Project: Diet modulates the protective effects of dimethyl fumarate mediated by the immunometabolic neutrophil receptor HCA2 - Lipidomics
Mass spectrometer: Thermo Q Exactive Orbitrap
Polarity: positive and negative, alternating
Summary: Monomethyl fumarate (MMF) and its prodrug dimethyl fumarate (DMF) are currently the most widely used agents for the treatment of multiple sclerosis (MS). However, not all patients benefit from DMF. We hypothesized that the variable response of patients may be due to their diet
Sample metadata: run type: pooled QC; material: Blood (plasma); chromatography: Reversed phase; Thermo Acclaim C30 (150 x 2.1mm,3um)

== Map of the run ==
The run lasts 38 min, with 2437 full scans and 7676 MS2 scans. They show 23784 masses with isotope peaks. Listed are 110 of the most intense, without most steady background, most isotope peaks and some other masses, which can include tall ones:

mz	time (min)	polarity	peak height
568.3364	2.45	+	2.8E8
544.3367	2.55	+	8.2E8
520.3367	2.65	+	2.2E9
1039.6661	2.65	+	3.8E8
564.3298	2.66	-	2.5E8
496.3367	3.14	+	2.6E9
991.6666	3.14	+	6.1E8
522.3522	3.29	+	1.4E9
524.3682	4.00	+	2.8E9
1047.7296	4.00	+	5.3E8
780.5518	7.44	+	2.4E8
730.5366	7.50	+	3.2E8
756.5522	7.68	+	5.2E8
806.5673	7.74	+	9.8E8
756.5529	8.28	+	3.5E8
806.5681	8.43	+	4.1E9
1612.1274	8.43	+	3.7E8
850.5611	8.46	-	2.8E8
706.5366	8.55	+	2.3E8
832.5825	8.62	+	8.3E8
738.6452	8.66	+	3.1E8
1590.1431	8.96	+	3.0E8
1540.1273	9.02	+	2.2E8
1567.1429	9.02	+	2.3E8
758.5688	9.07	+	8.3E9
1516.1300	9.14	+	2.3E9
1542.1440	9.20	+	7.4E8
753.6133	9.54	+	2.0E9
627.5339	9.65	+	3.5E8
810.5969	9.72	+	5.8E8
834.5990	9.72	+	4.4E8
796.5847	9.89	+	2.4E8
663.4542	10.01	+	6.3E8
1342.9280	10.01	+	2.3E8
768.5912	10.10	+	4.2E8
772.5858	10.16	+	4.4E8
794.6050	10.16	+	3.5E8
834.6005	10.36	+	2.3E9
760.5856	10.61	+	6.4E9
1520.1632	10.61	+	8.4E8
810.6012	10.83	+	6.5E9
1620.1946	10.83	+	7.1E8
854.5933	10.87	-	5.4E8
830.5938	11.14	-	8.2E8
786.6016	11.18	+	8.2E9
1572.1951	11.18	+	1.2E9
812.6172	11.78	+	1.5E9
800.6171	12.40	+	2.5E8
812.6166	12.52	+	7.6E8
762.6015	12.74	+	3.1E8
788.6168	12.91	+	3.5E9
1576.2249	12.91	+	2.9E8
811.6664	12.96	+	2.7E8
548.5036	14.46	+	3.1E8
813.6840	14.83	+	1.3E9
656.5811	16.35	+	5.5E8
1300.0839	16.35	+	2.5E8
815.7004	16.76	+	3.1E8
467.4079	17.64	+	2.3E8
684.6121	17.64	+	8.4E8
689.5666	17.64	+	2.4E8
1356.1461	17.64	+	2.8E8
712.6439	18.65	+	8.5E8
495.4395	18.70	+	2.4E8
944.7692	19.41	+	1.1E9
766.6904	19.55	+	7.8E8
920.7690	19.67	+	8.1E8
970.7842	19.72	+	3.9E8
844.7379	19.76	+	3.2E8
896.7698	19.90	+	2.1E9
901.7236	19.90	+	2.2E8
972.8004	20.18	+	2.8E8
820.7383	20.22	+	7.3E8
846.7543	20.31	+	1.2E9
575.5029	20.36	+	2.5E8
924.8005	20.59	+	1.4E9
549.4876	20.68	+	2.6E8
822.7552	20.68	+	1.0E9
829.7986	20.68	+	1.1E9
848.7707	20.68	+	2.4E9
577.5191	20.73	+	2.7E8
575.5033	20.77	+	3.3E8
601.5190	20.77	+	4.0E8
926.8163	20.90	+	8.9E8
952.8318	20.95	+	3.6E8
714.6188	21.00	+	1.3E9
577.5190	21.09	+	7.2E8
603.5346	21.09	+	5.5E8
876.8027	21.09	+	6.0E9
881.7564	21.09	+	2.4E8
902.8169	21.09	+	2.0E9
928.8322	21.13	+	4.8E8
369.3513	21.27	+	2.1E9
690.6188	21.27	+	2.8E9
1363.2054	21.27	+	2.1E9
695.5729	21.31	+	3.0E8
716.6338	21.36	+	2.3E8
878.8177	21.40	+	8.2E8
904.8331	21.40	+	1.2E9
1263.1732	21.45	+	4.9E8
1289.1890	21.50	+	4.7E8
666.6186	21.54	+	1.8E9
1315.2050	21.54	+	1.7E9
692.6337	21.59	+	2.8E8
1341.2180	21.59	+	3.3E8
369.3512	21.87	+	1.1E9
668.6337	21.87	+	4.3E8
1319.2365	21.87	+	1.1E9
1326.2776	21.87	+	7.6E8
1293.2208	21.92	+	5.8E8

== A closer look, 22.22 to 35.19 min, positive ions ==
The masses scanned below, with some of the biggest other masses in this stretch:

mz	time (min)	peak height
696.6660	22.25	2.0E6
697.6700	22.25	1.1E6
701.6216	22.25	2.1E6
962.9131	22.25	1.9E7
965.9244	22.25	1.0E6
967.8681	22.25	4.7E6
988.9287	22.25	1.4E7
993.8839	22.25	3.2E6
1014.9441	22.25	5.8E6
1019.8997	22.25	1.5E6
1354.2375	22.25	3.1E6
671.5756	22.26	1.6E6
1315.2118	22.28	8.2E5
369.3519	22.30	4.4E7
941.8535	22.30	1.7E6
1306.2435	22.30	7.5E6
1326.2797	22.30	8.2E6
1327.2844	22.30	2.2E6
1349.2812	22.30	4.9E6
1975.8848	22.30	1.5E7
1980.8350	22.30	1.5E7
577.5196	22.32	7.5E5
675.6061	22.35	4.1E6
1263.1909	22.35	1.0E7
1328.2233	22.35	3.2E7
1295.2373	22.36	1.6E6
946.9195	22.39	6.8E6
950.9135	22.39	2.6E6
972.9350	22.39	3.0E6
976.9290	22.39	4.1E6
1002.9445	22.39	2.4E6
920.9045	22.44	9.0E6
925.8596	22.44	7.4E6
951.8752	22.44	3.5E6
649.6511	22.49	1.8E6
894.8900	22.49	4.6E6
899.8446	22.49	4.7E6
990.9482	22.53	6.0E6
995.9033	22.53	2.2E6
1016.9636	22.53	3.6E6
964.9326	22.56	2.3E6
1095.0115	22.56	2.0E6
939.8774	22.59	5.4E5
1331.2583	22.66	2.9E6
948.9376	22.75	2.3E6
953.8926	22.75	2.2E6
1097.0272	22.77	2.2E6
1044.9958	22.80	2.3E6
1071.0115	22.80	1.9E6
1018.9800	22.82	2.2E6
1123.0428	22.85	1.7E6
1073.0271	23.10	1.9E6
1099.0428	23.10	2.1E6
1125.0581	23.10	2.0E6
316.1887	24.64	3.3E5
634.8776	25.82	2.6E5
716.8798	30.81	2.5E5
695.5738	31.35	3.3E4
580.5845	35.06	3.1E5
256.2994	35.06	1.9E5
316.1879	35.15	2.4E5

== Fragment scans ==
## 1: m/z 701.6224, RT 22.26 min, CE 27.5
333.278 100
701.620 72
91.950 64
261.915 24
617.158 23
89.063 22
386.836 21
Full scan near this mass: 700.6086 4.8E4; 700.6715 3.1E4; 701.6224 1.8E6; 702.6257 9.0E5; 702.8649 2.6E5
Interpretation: Ion formula probably C47H82NaO2+. This ion alone may not settle the call.

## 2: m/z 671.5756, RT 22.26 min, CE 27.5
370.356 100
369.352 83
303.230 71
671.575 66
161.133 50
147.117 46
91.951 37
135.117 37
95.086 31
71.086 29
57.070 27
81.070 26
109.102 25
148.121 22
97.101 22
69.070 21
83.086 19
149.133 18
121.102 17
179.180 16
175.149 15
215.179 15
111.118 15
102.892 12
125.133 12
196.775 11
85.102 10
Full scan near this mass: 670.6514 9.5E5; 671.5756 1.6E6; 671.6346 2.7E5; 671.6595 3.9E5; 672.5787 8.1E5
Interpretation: A weak lead: CE 18:2, C45H76O2, [M+Na]+. This ion alone may not settle the call. Confidence 0.56.
Fragment ions:
  671.575 precursor
  303.230 C18H32NaO2+
  179.180 C13H23+
  175.149 C13H19+
  161.133 C12H17+
  149.133 C11H17+
  147.117 C11H15+
  135.117 C10H15+
  125.133 C9H17+
  121.102 C9H13+
  111.118 C8H15+
  109.102 C8H13+
  97.101 C7H13+
  95.086 C7H11+
  85.102 C6H13+
  83.086 C6H11+
  81.070 C6H9+
  71.086 C5H11+
  69.070 C5H9+
  57.070 C4H9+

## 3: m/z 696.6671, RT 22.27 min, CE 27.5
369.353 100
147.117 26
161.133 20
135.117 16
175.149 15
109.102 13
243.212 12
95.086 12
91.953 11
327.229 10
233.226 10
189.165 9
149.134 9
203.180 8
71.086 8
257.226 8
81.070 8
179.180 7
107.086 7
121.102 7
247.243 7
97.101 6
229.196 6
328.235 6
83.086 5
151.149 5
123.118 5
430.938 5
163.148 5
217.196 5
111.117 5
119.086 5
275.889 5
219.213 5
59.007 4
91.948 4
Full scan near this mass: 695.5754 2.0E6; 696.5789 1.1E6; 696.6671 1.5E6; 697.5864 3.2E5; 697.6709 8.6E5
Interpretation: Level 3: CE 20:1 | C47H82O2 | [M+NH4]+.
Fragment ions:
  369.353 C27H45+
  257.226 C19H29+
  247.243 C18H31+
  243.212 C18H27+
  233.226 C17H29+
  229.196 C17H25+
  217.196 C16H25+
  203.180 C15H23+
  189.165 C14H21+
  179.180 C13H23+
  175.149 C13H19+
  163.148 C12H19+
  161.133 C12H17+
  151.149 C11H19+
  149.134 C11H17+
  147.117 C11H15+
  135.117 C10H15+
  123.118 C9H15+
  121.102 C9H13+
  119.086 C9H11+
  111.117 C8H15+
  109.102 C8H13+
  107.086 C8H11+
  97.101 C7H13+
  95.086 C7H11+
  83.086 C6H11+
  81.070 C6H9+
  71.086 C5H11+

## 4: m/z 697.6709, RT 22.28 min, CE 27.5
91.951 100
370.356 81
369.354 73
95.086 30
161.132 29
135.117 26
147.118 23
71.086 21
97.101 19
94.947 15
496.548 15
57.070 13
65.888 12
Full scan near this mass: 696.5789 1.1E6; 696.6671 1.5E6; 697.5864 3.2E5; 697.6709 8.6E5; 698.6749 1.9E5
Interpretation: Ion formula probably C47H86NO2+. Confidence 0.88. Likely class: Steroids and steroid derivatives. What was isolated is the M+1 isotope of that ion.

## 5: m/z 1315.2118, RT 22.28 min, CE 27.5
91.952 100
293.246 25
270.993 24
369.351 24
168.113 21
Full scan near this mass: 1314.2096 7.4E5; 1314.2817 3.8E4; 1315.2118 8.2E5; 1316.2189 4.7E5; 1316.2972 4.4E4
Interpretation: Ion formula C90H156NO4+; adduct and structure open. This ion alone may not settle the call. Much of the strong signal is not assigned to this ion.

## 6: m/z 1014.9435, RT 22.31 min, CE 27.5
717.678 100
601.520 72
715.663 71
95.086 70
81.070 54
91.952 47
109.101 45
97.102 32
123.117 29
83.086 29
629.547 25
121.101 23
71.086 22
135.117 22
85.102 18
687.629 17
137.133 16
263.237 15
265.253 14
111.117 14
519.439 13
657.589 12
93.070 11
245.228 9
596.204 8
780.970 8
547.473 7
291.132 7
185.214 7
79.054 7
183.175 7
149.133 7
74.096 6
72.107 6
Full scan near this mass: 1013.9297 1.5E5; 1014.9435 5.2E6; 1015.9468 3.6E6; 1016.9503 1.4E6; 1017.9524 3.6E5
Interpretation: Lipid: TG 62:3 (C65H120O6, [M+NH4]+). Sum composition; the individual chains are not resolved.
Fragment ions:
  717.678 C47H89O4+
  715.663 C47H87O4+
  687.629 C45H83O4+
  657.589 C43H77O4+
  601.520 C39H69O4+
  519.439 C33H59O4+
  265.253 C18H33O+
  263.237 C18H31O+
  245.228 C18H29+
  183.175 C12H23O+
  149.133 C11H17+
  137.133 C10H17+
  135.117 C10H15+
  123.117 C9H15+
  121.101 C9H13+
  111.117 C8H15+
  109.101 C8H13+
  97.102 C7H13+
  95.086 C7H11+
  93.070 C7H9+
  85.102 C6H13+
  83.086 C6H11+
  81.070 C6H9+
  79.054 C6H7+
  74.096 C4H12N+
  71.086 C5H11+

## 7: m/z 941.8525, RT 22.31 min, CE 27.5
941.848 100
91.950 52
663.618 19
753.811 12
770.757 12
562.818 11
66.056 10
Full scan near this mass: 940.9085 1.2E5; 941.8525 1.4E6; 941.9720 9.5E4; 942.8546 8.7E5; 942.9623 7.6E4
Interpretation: Ion formula probably C59H114NaO6+. This ion alone may not settle the call.

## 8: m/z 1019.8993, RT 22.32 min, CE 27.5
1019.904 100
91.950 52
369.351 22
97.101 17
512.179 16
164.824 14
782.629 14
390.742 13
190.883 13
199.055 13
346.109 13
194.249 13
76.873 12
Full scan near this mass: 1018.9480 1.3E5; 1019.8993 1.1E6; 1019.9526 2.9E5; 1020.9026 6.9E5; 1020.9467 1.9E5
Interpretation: Elutes with scan 6, and the two masses fit one molecule, C65H120O6, as [M+NH4]+ there and [M+Na]+ here. That would make the ion C65H120NaO6+.

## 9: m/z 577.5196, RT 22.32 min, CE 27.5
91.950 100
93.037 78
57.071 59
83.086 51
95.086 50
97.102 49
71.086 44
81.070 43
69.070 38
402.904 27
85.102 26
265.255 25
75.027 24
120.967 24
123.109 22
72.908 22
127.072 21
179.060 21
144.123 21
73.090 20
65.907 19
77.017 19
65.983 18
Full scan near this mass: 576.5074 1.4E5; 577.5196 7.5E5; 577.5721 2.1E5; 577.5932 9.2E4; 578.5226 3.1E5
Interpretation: Ion formula probably C37H69O4+.

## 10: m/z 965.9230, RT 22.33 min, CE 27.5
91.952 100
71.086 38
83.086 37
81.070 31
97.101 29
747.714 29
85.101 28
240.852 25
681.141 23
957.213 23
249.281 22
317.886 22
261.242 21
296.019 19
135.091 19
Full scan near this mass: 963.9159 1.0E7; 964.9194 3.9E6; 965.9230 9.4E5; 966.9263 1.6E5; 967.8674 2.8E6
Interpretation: Ion formula C60H121N2O6+; adduct and structure open. This ion alone may not settle the call.

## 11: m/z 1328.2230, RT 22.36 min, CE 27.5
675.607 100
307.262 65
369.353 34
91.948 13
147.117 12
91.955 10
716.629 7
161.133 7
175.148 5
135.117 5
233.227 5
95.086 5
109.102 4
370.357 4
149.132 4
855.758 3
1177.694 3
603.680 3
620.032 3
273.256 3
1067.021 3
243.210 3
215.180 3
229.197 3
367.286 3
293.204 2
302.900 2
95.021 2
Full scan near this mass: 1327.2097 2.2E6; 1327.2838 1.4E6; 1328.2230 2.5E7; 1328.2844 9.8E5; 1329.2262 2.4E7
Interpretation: Ion formula probably C90H160NaO4+. Much of the strong signal is not assigned to this ion.

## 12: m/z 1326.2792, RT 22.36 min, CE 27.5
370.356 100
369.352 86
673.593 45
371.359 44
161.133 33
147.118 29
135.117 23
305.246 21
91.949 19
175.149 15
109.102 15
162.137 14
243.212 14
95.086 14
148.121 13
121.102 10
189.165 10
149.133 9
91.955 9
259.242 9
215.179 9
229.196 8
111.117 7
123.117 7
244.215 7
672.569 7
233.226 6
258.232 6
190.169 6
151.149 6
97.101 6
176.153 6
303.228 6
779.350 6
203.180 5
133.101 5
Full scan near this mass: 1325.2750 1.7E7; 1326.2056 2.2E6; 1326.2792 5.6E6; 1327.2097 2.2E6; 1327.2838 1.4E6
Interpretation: Small ions: 161.133 C12H17+, 151.149 C11H19+, 149.133 C11H17+, 147.118 C11H15+, 123.117 C9H15+, 121.102 C9H13+, 111.117 C8H15+, 109.102 C8H13+, 97.101 C7H13+, 95.086 C7H11+.

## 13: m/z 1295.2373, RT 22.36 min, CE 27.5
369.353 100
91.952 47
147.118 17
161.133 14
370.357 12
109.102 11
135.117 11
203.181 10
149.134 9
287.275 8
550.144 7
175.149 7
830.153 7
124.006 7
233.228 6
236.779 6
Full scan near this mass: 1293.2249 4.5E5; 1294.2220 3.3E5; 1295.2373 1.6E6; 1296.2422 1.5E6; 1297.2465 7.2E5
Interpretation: Small ions: 161.133 C12H17+, 149.134 C11H17+, 147.118 C11H15+, 135.117 C10H15+, 109.102 C8H13+.

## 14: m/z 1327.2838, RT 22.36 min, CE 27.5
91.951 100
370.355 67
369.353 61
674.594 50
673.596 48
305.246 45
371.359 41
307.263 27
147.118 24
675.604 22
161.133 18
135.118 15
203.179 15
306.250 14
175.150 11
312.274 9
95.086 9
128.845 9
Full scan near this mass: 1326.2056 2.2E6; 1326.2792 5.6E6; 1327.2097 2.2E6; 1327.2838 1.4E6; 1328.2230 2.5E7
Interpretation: Small ions: 161.133 C12H17+, 147.118 C11H15+, 135.118 C10H15+, 95.086 C7H11+. The spectrum may be mixed.

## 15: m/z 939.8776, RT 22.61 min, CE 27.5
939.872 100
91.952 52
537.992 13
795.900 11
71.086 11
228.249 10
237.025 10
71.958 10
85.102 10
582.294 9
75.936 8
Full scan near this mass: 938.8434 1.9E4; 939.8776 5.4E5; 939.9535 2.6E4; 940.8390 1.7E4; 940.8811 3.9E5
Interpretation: Small ions: 85.102 C6H13+, 71.086 C5H11+.

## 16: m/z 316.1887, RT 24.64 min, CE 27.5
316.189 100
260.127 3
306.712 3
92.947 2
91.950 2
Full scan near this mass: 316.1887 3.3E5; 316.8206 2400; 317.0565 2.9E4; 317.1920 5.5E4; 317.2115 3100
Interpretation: Ion formula probably C17H27NNaO3+.

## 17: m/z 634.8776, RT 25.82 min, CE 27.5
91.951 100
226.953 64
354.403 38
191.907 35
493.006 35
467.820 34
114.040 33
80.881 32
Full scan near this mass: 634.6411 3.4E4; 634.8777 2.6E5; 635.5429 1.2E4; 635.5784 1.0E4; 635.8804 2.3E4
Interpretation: Reads as salt cluster ion. Confidence 0.65.

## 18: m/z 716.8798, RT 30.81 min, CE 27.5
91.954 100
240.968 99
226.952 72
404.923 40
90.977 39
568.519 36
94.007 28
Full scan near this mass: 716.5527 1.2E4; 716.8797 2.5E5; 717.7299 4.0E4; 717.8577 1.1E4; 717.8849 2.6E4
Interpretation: Reads as salt cluster ion (C11H12O20Na11+). Confidence 0.60.

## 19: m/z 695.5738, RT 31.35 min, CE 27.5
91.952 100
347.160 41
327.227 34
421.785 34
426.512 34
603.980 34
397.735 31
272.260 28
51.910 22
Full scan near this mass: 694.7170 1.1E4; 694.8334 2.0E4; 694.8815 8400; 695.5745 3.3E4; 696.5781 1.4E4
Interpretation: Reads as inorganic or metal-containing ion. Confidence 0.65.

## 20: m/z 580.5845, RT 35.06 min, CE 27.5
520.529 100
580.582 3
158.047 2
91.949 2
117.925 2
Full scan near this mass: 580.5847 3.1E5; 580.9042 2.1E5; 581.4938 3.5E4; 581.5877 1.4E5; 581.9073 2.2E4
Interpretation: Reads as inorganic or metal-containing ion. Confidence 0.65.

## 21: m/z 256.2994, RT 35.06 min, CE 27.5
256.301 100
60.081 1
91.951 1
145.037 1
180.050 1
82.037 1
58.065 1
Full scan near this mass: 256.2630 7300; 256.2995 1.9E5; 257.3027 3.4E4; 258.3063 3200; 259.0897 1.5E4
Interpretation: Ion formula C17H38N+; adduct and structure open.

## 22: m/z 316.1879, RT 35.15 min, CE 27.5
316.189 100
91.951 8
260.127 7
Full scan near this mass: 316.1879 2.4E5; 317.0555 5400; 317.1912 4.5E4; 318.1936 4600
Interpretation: Ion formula probably C17H27NNaO3+. A better scan would help confirm this.

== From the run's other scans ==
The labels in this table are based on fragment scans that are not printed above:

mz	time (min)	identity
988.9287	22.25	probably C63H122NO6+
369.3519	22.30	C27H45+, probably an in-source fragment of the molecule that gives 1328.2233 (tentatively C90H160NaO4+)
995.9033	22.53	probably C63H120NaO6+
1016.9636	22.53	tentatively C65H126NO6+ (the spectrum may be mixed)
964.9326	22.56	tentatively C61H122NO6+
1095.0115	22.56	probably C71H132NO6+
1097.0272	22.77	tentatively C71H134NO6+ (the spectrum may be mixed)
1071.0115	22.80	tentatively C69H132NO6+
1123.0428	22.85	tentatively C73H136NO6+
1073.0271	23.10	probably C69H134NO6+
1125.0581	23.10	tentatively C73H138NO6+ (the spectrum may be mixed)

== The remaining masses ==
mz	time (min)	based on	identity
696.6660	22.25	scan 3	CE 20:1, C47H82O2 [M+NH4]+
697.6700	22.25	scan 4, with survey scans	probably an isotope peak of 696.6660
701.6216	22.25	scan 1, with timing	probably [M+Na]+ of the molecule that gives 696.6660 (CE 20:1)
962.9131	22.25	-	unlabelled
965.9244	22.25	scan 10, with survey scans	probably an isotope peak of 962.9131, and not the ion that its scan alone suggests
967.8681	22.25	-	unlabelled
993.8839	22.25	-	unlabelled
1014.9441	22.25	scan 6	TG 62:3, C65H120O6 [M+NH4]+
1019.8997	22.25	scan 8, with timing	probably [M+Na]+ of the molecule that gives 1014.9441 (TG 62:3)
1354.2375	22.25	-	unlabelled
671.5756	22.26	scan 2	tentatively CE 18:2, C45H76O2 [M+Na]+
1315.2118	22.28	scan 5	probably C90H156NO4+ (the spectrum may be mixed)
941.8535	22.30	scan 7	tentatively C59H114NaO6+
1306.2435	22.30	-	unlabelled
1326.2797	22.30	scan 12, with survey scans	probably an isotope peak of 1323.2698
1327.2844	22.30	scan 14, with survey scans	probably an isotope peak of 1323.2698
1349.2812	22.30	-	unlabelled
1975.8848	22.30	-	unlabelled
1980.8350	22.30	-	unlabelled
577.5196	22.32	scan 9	tentatively C37H69O4+
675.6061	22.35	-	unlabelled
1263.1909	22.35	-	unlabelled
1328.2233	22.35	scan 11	tentatively C90H160NaO4+ (the spectrum may be mixed)
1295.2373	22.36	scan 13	unlabelled
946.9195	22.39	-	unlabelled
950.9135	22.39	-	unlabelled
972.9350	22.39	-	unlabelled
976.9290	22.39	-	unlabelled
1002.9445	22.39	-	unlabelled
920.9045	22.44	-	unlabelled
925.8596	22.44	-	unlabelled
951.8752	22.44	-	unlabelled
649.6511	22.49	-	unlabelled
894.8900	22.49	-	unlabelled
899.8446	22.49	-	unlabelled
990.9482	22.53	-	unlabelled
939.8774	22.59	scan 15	unlabelled
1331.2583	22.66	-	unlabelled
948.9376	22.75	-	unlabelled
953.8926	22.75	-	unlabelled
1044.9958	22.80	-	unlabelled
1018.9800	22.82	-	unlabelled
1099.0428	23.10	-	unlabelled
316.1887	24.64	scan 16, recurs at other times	tentatively C17H27NNaO3+ (perhaps background, or a peak's tail)
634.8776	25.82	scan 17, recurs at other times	probably a salt cluster ion (perhaps background, or a peak's tail)
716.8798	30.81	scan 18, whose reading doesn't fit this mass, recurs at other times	unlabelled (perhaps background, or a peak's tail)
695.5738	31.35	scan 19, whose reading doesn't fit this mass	unlabelled
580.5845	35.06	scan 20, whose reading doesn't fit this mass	unlabelled
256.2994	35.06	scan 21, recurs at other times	probably C17H38N+ (perhaps background, or a peak's tail)
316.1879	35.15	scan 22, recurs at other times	tentatively C17H27NNaO3+ (perhaps background, or a peak's tail)

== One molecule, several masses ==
- At 22.25 min, 2 masses probably come from one molecule, TG 62:3 (C65H120O6): 1014.9441 [M+NH4]+ and 1019.8997 [M+Na]+.
- At 22.25 min, 2 masses probably come from one molecule, CE 20:1 (C47H82O2): 696.6660 [M+NH4]+ and 701.6216 [M+Na]+.